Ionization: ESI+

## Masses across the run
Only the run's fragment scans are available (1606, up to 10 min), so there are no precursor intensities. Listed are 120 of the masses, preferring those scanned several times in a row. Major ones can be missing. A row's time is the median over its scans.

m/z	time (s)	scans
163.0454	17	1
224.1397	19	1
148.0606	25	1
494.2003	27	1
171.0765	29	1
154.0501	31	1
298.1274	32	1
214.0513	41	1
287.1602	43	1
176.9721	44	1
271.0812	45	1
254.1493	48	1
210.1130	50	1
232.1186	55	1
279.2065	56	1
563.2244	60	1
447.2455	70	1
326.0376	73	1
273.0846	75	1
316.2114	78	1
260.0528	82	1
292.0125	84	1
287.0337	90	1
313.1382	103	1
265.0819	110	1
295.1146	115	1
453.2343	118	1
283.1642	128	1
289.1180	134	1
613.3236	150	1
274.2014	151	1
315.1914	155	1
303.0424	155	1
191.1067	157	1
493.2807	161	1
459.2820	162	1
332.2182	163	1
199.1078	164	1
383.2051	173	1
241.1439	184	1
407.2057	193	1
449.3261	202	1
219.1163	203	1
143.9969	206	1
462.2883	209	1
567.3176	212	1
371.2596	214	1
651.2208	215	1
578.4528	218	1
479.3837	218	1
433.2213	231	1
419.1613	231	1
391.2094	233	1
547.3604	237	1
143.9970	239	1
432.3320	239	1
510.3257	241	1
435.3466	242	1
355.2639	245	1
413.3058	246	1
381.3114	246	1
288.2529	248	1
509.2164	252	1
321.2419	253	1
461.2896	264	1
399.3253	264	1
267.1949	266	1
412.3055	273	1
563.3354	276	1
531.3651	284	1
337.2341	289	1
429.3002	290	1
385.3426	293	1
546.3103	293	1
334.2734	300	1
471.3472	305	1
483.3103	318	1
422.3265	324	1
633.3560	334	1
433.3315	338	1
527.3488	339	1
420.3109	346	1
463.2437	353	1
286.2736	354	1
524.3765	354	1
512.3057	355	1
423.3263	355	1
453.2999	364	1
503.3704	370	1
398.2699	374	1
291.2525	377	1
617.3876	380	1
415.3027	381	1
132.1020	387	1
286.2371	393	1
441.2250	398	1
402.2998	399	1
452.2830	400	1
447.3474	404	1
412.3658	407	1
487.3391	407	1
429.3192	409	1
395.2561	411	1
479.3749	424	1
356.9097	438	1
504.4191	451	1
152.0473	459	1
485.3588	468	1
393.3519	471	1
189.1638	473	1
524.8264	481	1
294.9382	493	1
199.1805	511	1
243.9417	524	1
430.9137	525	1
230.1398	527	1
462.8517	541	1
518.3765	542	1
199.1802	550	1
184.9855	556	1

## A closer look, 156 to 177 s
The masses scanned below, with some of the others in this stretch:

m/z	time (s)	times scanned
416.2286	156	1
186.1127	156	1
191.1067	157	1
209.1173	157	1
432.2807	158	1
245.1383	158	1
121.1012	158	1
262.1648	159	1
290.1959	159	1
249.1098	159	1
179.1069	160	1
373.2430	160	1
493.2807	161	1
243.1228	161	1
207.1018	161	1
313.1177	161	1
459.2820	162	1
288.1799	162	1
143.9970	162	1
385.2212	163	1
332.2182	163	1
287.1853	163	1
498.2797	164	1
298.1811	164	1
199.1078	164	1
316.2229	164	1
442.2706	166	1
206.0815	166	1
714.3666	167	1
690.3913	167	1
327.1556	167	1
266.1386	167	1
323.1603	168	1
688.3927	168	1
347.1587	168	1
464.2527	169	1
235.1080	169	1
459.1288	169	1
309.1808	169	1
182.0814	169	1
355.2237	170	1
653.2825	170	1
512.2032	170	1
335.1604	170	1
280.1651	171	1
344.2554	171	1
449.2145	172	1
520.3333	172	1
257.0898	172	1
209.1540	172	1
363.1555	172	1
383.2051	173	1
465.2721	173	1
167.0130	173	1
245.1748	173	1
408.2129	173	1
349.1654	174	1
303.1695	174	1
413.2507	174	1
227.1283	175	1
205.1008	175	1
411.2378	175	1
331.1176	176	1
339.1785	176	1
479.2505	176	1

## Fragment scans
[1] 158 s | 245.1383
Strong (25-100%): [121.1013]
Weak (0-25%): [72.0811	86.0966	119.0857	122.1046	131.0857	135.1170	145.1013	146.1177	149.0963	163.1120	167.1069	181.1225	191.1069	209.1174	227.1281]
Likely formula C12H20O5 ([M+H]+, ion C12H21O5+). Confidence 0.99.
Assigned peaks:
- 119.0857 C9H11+
- 121.1013 C9H13+
- 135.1170 C10H15+
- 145.1013 C11H13+
- 149.0963 C10H13O+
- 163.1120 C11H15O+
- 181.1225 C11H17O2+ loss of CH2O2 + H2O
- 191.1069 C12H15O2+ loss of 3 H2O
- 209.1174 C12H17O3+ loss of 2 H2O
- 227.1281 C12H19O4+ loss of H2O

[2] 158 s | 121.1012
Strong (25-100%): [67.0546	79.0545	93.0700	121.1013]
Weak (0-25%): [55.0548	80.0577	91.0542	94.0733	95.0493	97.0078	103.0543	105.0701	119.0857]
Ion formula C9H13+; adduct and structure open. Confidence 1.00.
Assigned peaks:
- 67.0546 C5H7+ loss of C4H6
- 79.0545 C6H7+ loss of C3H6
- 91.0542 C7H7+ loss of C2H6
- 93.0700 C7H9+ loss of C2H4
- 105.0701 C8H9+ loss of CH4
- 121.1013 C9H13+ (precursor)

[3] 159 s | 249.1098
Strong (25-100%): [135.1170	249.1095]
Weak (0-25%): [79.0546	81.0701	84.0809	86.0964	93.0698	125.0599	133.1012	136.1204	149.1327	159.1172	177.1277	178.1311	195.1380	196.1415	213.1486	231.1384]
Ion formula C12H18NaO4+; adduct and structure open. This ion alone may not settle the call. Confidence 0.98.
Assigned peaks:
- 133.1012 C10H13+
- 135.1170 C10H15+
- 249.1095 C12H18NaO4+ (precursor)

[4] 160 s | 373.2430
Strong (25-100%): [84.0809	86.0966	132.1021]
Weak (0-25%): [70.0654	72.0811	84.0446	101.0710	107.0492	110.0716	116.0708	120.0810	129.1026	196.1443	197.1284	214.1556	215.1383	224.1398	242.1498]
[M+H]+ of C17H32N4O5; a weak lead is Gln-Leu-Ile, CCC(C)C(NC(=O)C(CC(C)C)NC(=O)C(N)CCC(N)=O)C(=O)O or something close to it. Confidence 0.51.
Assigned peaks:
- 70.0654 C4H8N+
- 72.0811 C4H10N+
- 84.0446 C4H6NO+
- 84.0809 C5H10N+
- 86.0966 C5H12N+
- 101.0710 C4H9N2O+
- 107.0492 C7H7O+
- 110.0716 C5H8N3+
- 116.0708 C5H10NO2+
- 120.0810 C8H10N+
- 129.1026 C6H13N2O+
- 132.1021 C6H14NO2+
- 196.1443 C10H18N3O+
- 197.1284 C10H17N2O2+
- 214.1556 C10H20N3O2+
- 215.1383 C10H19N2O3+
- 224.1398 C11H18N3O2+
- 242.1498 C11H20N3O3+

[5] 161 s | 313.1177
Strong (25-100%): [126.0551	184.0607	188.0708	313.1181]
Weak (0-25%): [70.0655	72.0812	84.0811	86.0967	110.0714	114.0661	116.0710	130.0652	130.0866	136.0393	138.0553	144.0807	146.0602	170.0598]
Likely formula C17H16N2O4 ([M+H]+, ion C17H17N2O4+). Confidence 0.98.
Assigned peaks:
- 70.0655 C4H8N+
- 72.0812 C4H10N+
- 84.0811 C5H10N+
- 116.0710 C5H10NO2+
- 126.0551 C6H8NO2+
- 130.0652 C9H8N+
- 136.0393 C7H6NO2+
- 138.0553 C7H8NO2+
- 144.0807 C10H10N+
- 146.0602 C9H8NO+
- 170.0598 C11H8NO+
- 184.0607 C8H10NO4+
- 188.0708 C11H10NO2+
- 313.1181 C17H17N2O4+ (precursor)
Ranked candidates for C17H16N2O4 [M+H]+:
- 0.50 Calipyridone C, Cc1cc(O)cc(=O)n1C(Cc1c[nH]c2ccccc12)C(=O)O
- 0.03 2-(2,6-dihydroxyanilino)-3-(1H-indol-3-yl)propanoic acid, O=C(O)C(Cc1c[nH]c2ccccc12)Nc1c(O)cccc1O
- 0.47 none of these

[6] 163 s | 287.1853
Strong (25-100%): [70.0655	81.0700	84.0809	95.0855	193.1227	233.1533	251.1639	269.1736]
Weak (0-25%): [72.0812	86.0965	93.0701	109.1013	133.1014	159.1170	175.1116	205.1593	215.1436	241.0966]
Neutral losses: 2 H2O to 251.1639, 3 H2O to 233.1533. Small ions: 109.1013 C8H13+, 95.0855 C7H11+, 93.0701 C7H9+, 86.0965 C5H12N+, 84.0809 C5H10N+, 81.0700 C6H9+, 72.0812 C4H10N+, 70.0655 C4H8N+. No confident formula. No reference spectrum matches.

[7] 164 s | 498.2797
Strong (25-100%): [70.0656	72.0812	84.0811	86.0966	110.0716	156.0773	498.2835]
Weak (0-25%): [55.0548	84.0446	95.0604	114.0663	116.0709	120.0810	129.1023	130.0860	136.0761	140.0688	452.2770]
Small ions: 136.0761 C8H10NO+, 120.0810 C8H10N+, 116.0709 C5H10NO2+, 95.0604 C5H7N2+, 86.0966 C5H12N+, 84.0811 C5H10N+, 84.0446 C4H6NO+, 72.0812 C4H10N+, 70.0656 C4H8N+, 55.0548 C4H7+. Candidate ion formulas, none certain: C24H40N3O8+, score 0.33. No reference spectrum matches.

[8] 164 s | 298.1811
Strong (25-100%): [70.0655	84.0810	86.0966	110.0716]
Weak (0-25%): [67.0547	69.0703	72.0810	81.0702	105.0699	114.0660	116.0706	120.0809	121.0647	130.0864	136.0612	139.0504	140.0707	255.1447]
Small ions: 120.0809 C8H10N+, 116.0706 C5H10NO2+, 105.0699 C8H9+, 86.0966 C5H12N+, 84.0810 C5H10N+, 81.0702 C6H9+, 72.0810 C4H10N+, 70.0655 C4H8N+, 69.0703 C5H9+, 67.0547 C5H7+. No confident formula. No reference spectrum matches.

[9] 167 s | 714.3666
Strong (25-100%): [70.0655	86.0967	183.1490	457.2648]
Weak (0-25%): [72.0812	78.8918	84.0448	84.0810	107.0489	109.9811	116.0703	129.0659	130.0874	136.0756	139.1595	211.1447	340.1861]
Likely formula C31H51N7O12 ([M+H]+, ion C31H52N7O12+). Confidence 0.96. Class: Carboxylic acids and derivatives.
Assigned peaks:
- 70.0655 C4H8N+
- 72.0812 C4H10N+
- 84.0448 C4H6NO+
- 84.0810 C5H10N+
- 86.0967 C5H12N+
- 107.0489 C7H7O+
- 116.0703 C5H10NO2+
- 129.0659 C5H9N2O2+
- 130.0874 C6H12NO2+
- 136.0756 C8H10NO+
- 183.1490 C10H19N2O+
- 211.1447 C11H19N2O2+
- 340.1861 C16H26N3O5+

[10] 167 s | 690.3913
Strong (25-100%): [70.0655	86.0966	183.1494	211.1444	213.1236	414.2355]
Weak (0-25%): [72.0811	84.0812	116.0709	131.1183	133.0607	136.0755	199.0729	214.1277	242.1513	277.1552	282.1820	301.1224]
Small ions: 131.1183 C6H15N2O+, 116.0709 C5H10NO2+, 86.0966 C5H12N+, 84.0812 C5H10N+, 72.0811 C4H10N+, 70.0655 C4H8N+. No confident formula. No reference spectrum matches.

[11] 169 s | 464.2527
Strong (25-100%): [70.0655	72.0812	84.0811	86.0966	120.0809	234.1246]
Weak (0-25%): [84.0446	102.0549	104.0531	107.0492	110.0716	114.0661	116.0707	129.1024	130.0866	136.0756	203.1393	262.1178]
Likely formula C22H33N5O6 ([M+H]+, ion C22H34N5O6+). Confidence 0.92. Class: Polypeptides.
Assigned peaks:
- 70.0655 C4H8N+
- 72.0812 C4H10N+
- 84.0446 C4H6NO+
- 84.0811 C5H10N+
- 86.0966 C5H12N+
- 102.0549 C4H8NO2+
- 107.0492 C7H7O+
- 110.0716 C5H8N3+
- 114.0661 C4H8N3O+
- 116.0707 C5H10NO2+
- 120.0809 C8H10N+
- 129.1024 C6H13N2O+
- 130.0866 C6H12NO2+
- 136.0756 C8H10NO+
- 203.1393 C9H19N2O3+
- 234.1246 C12H16N3O2+
- 262.1178 C13H16N3O3+
Ranked candidates for C22H33N5O6 [M+H]+:
- 0.12 CC(C)CC(NC(=O)C(Cc1ccccc1)NC(=O)C(N)CC(N)=O)C(=O)NC(C)C(=O)O (in silico)
- 0.06 CCC(C)C(NC(=O)C(Cc1ccccc1)NC(=O)C(N)CC(N)=O)C(=O)NC(C)C(=O)O (in silico)
- 0.82 none of these

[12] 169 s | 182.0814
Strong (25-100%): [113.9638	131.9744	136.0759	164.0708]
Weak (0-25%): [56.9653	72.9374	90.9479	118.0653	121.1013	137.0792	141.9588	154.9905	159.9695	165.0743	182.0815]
Ion formula probably C9H12NO3+. Much of the strong signal is not assigned to this ion.

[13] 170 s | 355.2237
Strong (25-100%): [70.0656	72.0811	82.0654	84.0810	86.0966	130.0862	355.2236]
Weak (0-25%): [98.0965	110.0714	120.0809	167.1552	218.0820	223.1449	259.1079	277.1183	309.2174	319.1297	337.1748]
Neutral losses: CH2O2 to 309.2174. Candidate ion formulas, none certain: C18H31N2O5+, score 0.85. The first would be C18H30N2O5 as [M+H]+. Under C18H31N2O5+: fragment formulas: 309.2174 C17H29N2O3+, 223.1449 C12H19N2O2+, 167.1552 C10H19N2+, 130.0862 C6H12NO2+, 120.0809 C8H10N+, 98.0965 C6H12N+, 86.0966 C5H12N+, 84.0810 C5H10N+, 82.0654 C5H8N+, 72.0811 C4H10N+, 70.0656 C4H8N+. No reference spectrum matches.

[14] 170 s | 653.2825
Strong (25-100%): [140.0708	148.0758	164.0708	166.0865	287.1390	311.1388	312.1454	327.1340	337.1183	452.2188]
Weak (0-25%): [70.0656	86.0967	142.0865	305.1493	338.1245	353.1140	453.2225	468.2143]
Ion formula probably C33H41N4O10+. Confidence 0.54.
Assigned peaks:
- 70.0656 C4H8N+
- 86.0967 C5H12N+
- 140.0708 C7H10NO2+
- 142.0865 C7H12NO2+
- 148.0758 C9H10NO+
- 164.0708 C9H10NO2+
- 166.0865 C9H12NO2+
- 287.1390 C16H19N2O3+
- 305.1493 C16H21N2O4+
- 311.1388 C18H19N2O3+
- 312.1454 C15H22NO6+
- 327.1340 C18H19N2O4+
- 337.1183 C19H17N2O4+
- 353.1140 C19H17N2O5+
- 452.2188 C25H30N3O5+
- 468.2143 C25H30N3O6+

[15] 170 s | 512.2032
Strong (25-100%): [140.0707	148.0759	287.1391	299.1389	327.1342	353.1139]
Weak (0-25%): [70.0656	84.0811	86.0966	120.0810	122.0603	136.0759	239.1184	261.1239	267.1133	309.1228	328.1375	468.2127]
Ion formula probably C26H30N3O8+. Confidence 0.75.
Assigned peaks:
- 70.0656 C4H8N+
- 84.0811 C5H10N+
- 86.0966 C5H12N+
- 120.0810 C8H10N+
- 122.0603 C7H8NO+
- 136.0759 C8H10NO+
- 140.0707 C7H10NO2+
- 148.0759 C9H10NO+
- 239.1184 C15H15N2O+
- 261.1239 C14H17N2O3+
- 267.1133 C16H15N2O2+
- 287.1391 C16H19N2O3+
- 299.1389 C17H19N2O3+
- 309.1228 C18H17N2O3+
- 327.1342 C18H19N2O4+
- 353.1139 C19H17N2O5+
- 468.2127 C25H30N3O6+ loss of CO2

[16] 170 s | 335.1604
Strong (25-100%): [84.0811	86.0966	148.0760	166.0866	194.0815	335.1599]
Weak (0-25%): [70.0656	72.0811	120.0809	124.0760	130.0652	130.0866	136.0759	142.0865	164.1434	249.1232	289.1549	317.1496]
Ion C17H23N2O5+; neutral C17H22N2O5, RDBE 8; structure open.
Assigned peaks:
- 70.0656 C4H8N+
- 72.0811 C4H10N+
- 84.0811 C5H10N+
- 86.0966 C5H12N+
- 120.0809 C8H10N+
- 124.0760 C7H10NO+
- 130.0652 C9H8N+
- 130.0866 C6H12NO2+
- 136.0759 C8H10NO+
- 142.0865 C7H12NO2+
- 148.0760 C9H10NO+
- 164.1434 C11H18N+
- 166.0866 C9H12NO2+
- 194.0815 C10H12NO3+
- 249.1232 C13H17N2O3+ loss of C4H6O2
- 289.1549 C16H21N2O3+ loss of CH2O2
- 317.1496 C17H21N2O4+ loss of H2O
- 335.1599 C17H23N2O5+ (precursor)

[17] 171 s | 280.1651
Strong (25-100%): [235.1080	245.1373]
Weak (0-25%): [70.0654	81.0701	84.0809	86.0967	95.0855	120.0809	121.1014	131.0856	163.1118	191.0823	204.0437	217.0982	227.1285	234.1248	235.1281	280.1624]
Ion formula probably C14H22N3O3+. Confidence 0.66.
Assigned peaks:
- 70.0654 C4H8N+
- 81.0701 C6H9+
- 84.0809 C5H10N+
- 86.0967 C5H12N+
- 95.0855 C7H11+
- 120.0809 C8H10N+
- 121.1014 C9H13+
- 131.0856 C10H11+
- 163.1118 C11H15O+
- 191.0823 C10H11N2O2+ loss of C4H11NO
- 217.0982 C12H13N2O2+
- 234.1248 C12H16N3O2+ loss of C2H6O
- 235.1080 C12H15N2O3+ loss of C2H7N

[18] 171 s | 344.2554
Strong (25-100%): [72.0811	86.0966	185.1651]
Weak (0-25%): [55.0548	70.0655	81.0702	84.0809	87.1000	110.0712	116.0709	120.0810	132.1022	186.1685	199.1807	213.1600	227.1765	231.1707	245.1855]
Likely formula C17H33N3O4 ([M+H]+, ion C17H34N3O4+). Confidence 0.99. Class: Polypeptides.
Assigned peaks:
- 70.0655 C4H8N+
- 72.0811 C4H10N+
- 84.0809 C5H10N+
- 86.0966 C5H12N+
- 185.1651 C10H21N2O+
- 199.1807 C11H23N2O+
- 213.1600 C11H21N2O2+
- 231.1707 C11H23N2O3+
Ranked candidates for C17H33N3O4 [M+H]+:
- 0.06 Val-Ile-Ile, CCC(C)C(NC(=O)C(NC(=O)C(N)C(C)C)C(C)CC)C(=O)O
- 0.04 Val-Ile-Leu, CCC(C)C(NC(=O)C(N)C(C)C)C(=O)NC(CC(C)C)C(=O)O
- 0.03 Val-Leu-Ile, CCC(C)C(NC(=O)C(CC(C)C)NC(=O)C(N)C(C)C)C(=O)O
- 0.87 none of these

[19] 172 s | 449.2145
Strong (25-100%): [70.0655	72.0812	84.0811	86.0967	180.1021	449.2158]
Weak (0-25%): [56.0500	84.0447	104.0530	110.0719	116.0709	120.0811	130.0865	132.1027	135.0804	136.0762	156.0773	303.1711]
Small ions: 136.0762 C8H10NO+, 132.1027 C6H14NO2+, 130.0865 C6H12NO2+, 120.0811 C8H10N+, 116.0709 C5H10NO2+, 86.0967 C5H12N+, 84.0811 C5H10N+, 84.0447 C4H6NO+, 72.0812 C4H10N+, 70.0655 C4H8N+, 56.0500 C3H6N+. Candidate ion formulas, none certain: C19H33N2O10+, score 0.12. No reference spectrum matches.

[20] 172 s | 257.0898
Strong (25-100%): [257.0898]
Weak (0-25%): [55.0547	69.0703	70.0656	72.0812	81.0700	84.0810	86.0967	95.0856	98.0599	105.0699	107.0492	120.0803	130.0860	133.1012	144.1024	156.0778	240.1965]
Likely formula C12H14N2O3 ([M+Na]+, ion C12H14N2NaO3+). This ion alone may not settle the call. Confidence 0.87.
Assigned peaks:
- 55.0547 C4H7+
- 69.0703 C5H9+
- 70.0656 C4H8N+
- 72.0812 C4H10N+
- 81.0700 C6H9+
- 84.0810 C5H10N+
- 95.0856 C7H11+
- 98.0599 C5H8NO+
- 105.0699 C8H9+
- 107.0492 C7H7O+
- 120.0803 C8H10N+
- 130.0860 C6H12NO2+
- 133.1012 C10H13+
- 156.0778 C9H11NNa+
- 257.0898 C12H14N2NaO3+ (precursor)

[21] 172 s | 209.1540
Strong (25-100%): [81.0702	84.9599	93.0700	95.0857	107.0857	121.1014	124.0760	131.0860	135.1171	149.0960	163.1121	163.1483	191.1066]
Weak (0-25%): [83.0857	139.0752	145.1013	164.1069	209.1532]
Neutral losses: CH2O2 to 163.1483, C2H6O to 163.1121. Small ions: 163.1483 C12H19+, 163.1121 C11H15O+, 135.1171 C10H15+, 121.1014 C9H13+, 107.0857 C8H11+, 95.0857 C7H11+, 93.0700 C7H9+, 83.0857 C6H11+, 81.0702 C6H9+. No confident formula. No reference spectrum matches.

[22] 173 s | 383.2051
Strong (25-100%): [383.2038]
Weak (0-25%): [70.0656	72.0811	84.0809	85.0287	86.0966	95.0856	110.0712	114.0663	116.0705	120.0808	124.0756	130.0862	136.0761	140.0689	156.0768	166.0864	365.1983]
Small ions: 156.0768 C6H10N3O2+, 136.0761 C8H10NO+, 120.0808 C8H10N+, 116.0705 C5H10NO2+, 110.0712 C5H8N3+, 95.0856 C7H11+, 86.0966 C5H12N+, 85.0287 C4H5O2+, 84.0809 C5H10N+, 72.0811 C4H10N+, 70.0656 C4H8N+. Candidate ion formulas, none certain: C16H27N6O5+, score 0.09. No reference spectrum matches.

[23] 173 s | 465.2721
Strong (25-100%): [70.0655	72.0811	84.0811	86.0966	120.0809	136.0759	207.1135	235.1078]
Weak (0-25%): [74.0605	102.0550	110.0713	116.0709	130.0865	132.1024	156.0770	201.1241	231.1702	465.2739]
Ion formula probably C23H37N4O6+. Confidence 0.71.
Assigned peaks:
- 70.0655 C4H8N+
- 72.0811 C4H10N+
- 74.0605 C3H8NO+
- 84.0811 C5H10N+
- 86.0966 C5H12N+
- 102.0550 C4H8NO2+
- 110.0713 C5H8N3+
- 116.0709 C5H10NO2+
- 120.0809 C8H10N+
- 130.0865 C6H12NO2+
- 132.1024 C6H14NO2+
- 136.0759 C8H10NO+
- 156.0770 C6H10N3O2+
- 201.1241 C9H17N2O3+
- 207.1135 C11H15N2O2+
- 231.1702 C11H23N2O3+
- 235.1078 C12H15N2O3+
- 465.2739 C23H37N4O6+ (precursor)

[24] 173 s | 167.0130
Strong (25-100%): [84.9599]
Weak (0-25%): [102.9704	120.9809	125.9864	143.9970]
Likely inorganic or metal-containing ion. Confidence 0.80.

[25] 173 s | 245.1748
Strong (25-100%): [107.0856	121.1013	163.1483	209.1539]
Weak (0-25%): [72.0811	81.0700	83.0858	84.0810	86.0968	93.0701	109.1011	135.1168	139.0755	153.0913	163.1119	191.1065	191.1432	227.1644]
Neutral losses: H2O to 227.1644, 2 H2O to 209.1539, 3 H2O to 191.1432. Small ions: 109.1011 C8H13+, 86.0968 C5H12N+, 84.0810 C5H10N+, 83.0858 C6H11+, 81.0700 C6H9+, 72.0811 C4H10N+. No confident formula. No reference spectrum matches.

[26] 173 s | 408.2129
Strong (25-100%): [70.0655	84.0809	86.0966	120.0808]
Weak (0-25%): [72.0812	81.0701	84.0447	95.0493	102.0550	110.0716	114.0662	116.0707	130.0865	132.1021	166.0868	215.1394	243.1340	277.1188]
Likely formula C20H29N3O6 ([M+H]+, ion C20H30N3O6+). Confidence 0.96.
Assigned peaks:
- 70.0655 C4H8N+
- 72.0812 C4H10N+
- 81.0701 C6H9+
- 84.0447 C4H6NO+
- 84.0809 C5H10N+
- 86.0966 C5H12N+
- 95.0493 C6H7O+
- 102.0550 C4H8NO2+
- 110.0716 C5H8N3+
- 114.0662 C4H8N3O+
- 116.0707 C5H10NO2+
- 120.0808 C8H10N+
- 130.0865 C6H12NO2+
- 132.1021 C6H14NO2+
- 166.0868 C9H12NO2+
- 215.1394 C10H19N2O3+
- 243.1340 C11H19N2O4+
- 277.1188 C14H17N2O4+

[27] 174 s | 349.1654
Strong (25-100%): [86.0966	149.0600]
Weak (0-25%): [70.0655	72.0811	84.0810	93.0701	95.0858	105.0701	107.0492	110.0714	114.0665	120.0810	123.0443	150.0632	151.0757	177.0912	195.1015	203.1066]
Small ions: 123.0443 C7H7O2+, 120.0810 C8H10N+, 105.0701 C8H9+, 95.0858 C7H11+, 93.0701 C7H9+, 86.0966 C5H12N+, 84.0810 C5H10N+, 72.0811 C4H10N+, 70.0655 C4H8N+. Candidate ion formulas, none certain: C20H21N4O2+, score 0.29. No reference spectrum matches.

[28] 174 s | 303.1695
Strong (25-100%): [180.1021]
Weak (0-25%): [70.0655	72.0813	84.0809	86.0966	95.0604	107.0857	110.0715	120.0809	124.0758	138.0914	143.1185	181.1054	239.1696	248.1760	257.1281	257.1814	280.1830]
Small ions: 120.0809 C8H10N+, 86.0966 C5H12N+, 84.0809 C5H10N+, 70.0655 C4H8N+. No confident formula. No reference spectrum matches.

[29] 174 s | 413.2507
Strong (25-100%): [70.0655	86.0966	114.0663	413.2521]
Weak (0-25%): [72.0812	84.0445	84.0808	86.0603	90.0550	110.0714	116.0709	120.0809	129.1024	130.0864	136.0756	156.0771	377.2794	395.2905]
Small ions: 120.0809 C8H10N+, 116.0709 C5H10NO2+, 90.0550 C3H8NO2+, 86.0966 C5H12N+, 86.0603 C4H8NO+, 84.0808 C5H10N+, 84.0445 C4H6NO+, 72.0812 C4H10N+, 70.0655 C4H8N+. No confident formula. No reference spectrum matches.

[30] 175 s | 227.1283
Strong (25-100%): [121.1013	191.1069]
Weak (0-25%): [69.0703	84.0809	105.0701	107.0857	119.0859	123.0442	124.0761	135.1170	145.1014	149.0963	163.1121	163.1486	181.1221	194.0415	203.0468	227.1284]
Neutral losses: 2 H2O to 191.1069, CH2O2 to 181.1221, CH2O2 + H2O to 163.1121. Small ions: 163.1121 C11H15O+, 149.0963 C10H13O+, 135.1170 C10H15+, 121.1013 C9H13+, 119.0859 C9H11+, 107.0857 C8H11+, 105.0701 C8H9+, 84.0809 C5H10N+, 69.0703 C5H9+. No confident formula. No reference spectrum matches.

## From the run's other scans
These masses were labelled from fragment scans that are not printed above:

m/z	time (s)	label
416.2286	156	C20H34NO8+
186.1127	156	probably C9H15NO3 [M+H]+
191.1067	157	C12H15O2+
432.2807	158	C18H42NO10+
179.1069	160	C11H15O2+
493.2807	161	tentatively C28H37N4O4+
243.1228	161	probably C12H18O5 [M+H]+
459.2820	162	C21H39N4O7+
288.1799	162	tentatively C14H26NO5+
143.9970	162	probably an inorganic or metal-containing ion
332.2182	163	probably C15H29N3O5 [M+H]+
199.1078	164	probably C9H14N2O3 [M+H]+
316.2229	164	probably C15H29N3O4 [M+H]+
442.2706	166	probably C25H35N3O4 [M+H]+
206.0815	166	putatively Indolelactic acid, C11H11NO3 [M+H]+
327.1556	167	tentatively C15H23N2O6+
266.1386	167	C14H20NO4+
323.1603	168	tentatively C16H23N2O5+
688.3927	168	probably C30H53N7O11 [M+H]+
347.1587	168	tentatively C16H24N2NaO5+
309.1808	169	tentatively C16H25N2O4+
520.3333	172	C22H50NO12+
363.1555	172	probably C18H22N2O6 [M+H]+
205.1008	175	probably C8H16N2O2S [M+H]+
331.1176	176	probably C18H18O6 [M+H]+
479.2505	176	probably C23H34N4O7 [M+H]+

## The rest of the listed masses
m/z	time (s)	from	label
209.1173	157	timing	probably [M+H-2H2O]+ of the molecule that gives 245.1383 (C12H20O5)
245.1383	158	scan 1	probably C12H20O5 [M+H]+
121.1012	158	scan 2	C9H13+
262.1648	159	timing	probably [M+NH4]+ of the molecule that gives 245.1383 (C12H20O5)
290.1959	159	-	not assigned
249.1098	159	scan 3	probably C12H18NaO4+
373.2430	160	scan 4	tentatively Gln-Leu-Ile or an isomer, C17H32N4O5 [M+H]+
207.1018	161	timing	probably [M+H-2H2O]+ of the molecule that gives 243.1228 (C12H18O5)
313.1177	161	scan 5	probably C17H16N2O4 [M+H]+
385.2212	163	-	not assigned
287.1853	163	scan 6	not assigned
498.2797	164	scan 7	not assigned
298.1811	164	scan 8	not assigned
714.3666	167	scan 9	probably C31H51N7O12 [M+H]+
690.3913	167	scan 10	not assigned
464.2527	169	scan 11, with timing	probably C22H33N5O6 [M+H]+, though it may just be [M+Na]+ of the molecule that gives 442.2706 (C25H35N3O4)
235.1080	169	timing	probably [M+H]+ of the molecule that gives 257.0898 (C12H14N2O3)
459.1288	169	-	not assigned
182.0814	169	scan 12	tentatively C9H12NO3+ (the spectrum may be mixed)
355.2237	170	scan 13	not assigned
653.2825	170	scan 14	tentatively C33H41N4O10+
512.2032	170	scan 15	tentatively C26H30N3O8+
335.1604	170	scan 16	C17H23N2O5+
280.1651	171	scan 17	tentatively C14H22N3O3+
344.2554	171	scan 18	probably C17H33N3O4 [M+H]+
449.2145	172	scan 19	not assigned
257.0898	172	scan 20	probably C12H14N2O3 [M+Na]+
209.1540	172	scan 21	not assigned
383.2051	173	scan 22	not assigned
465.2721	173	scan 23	tentatively C23H37N4O6+
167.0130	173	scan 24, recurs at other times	probably an inorganic or metal-containing ion (perhaps background, or a peak's tail)
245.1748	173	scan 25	not assigned
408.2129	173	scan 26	probably C20H29N3O6 [M+H]+
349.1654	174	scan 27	not assigned
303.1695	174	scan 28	not assigned
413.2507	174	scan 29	not assigned
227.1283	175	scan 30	not assigned
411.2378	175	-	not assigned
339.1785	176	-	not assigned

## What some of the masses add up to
- At 158 s, 3 masses probably come from one molecule, C12H20O5: 245.1383 [M+H]+, 262.1648 [M+NH4]+ and 209.1173 [M+H-2H2O]+.
- At 161 s, 2 masses probably come from one molecule, C12H18O5: 243.1228 [M+H]+ and 207.1018 [M+H-2H2O]+.
- At 172 s, 2 masses probably come from one molecule, C12H14N2O3: 257.0898 [M+Na]+ and 235.1080 [M+H]+.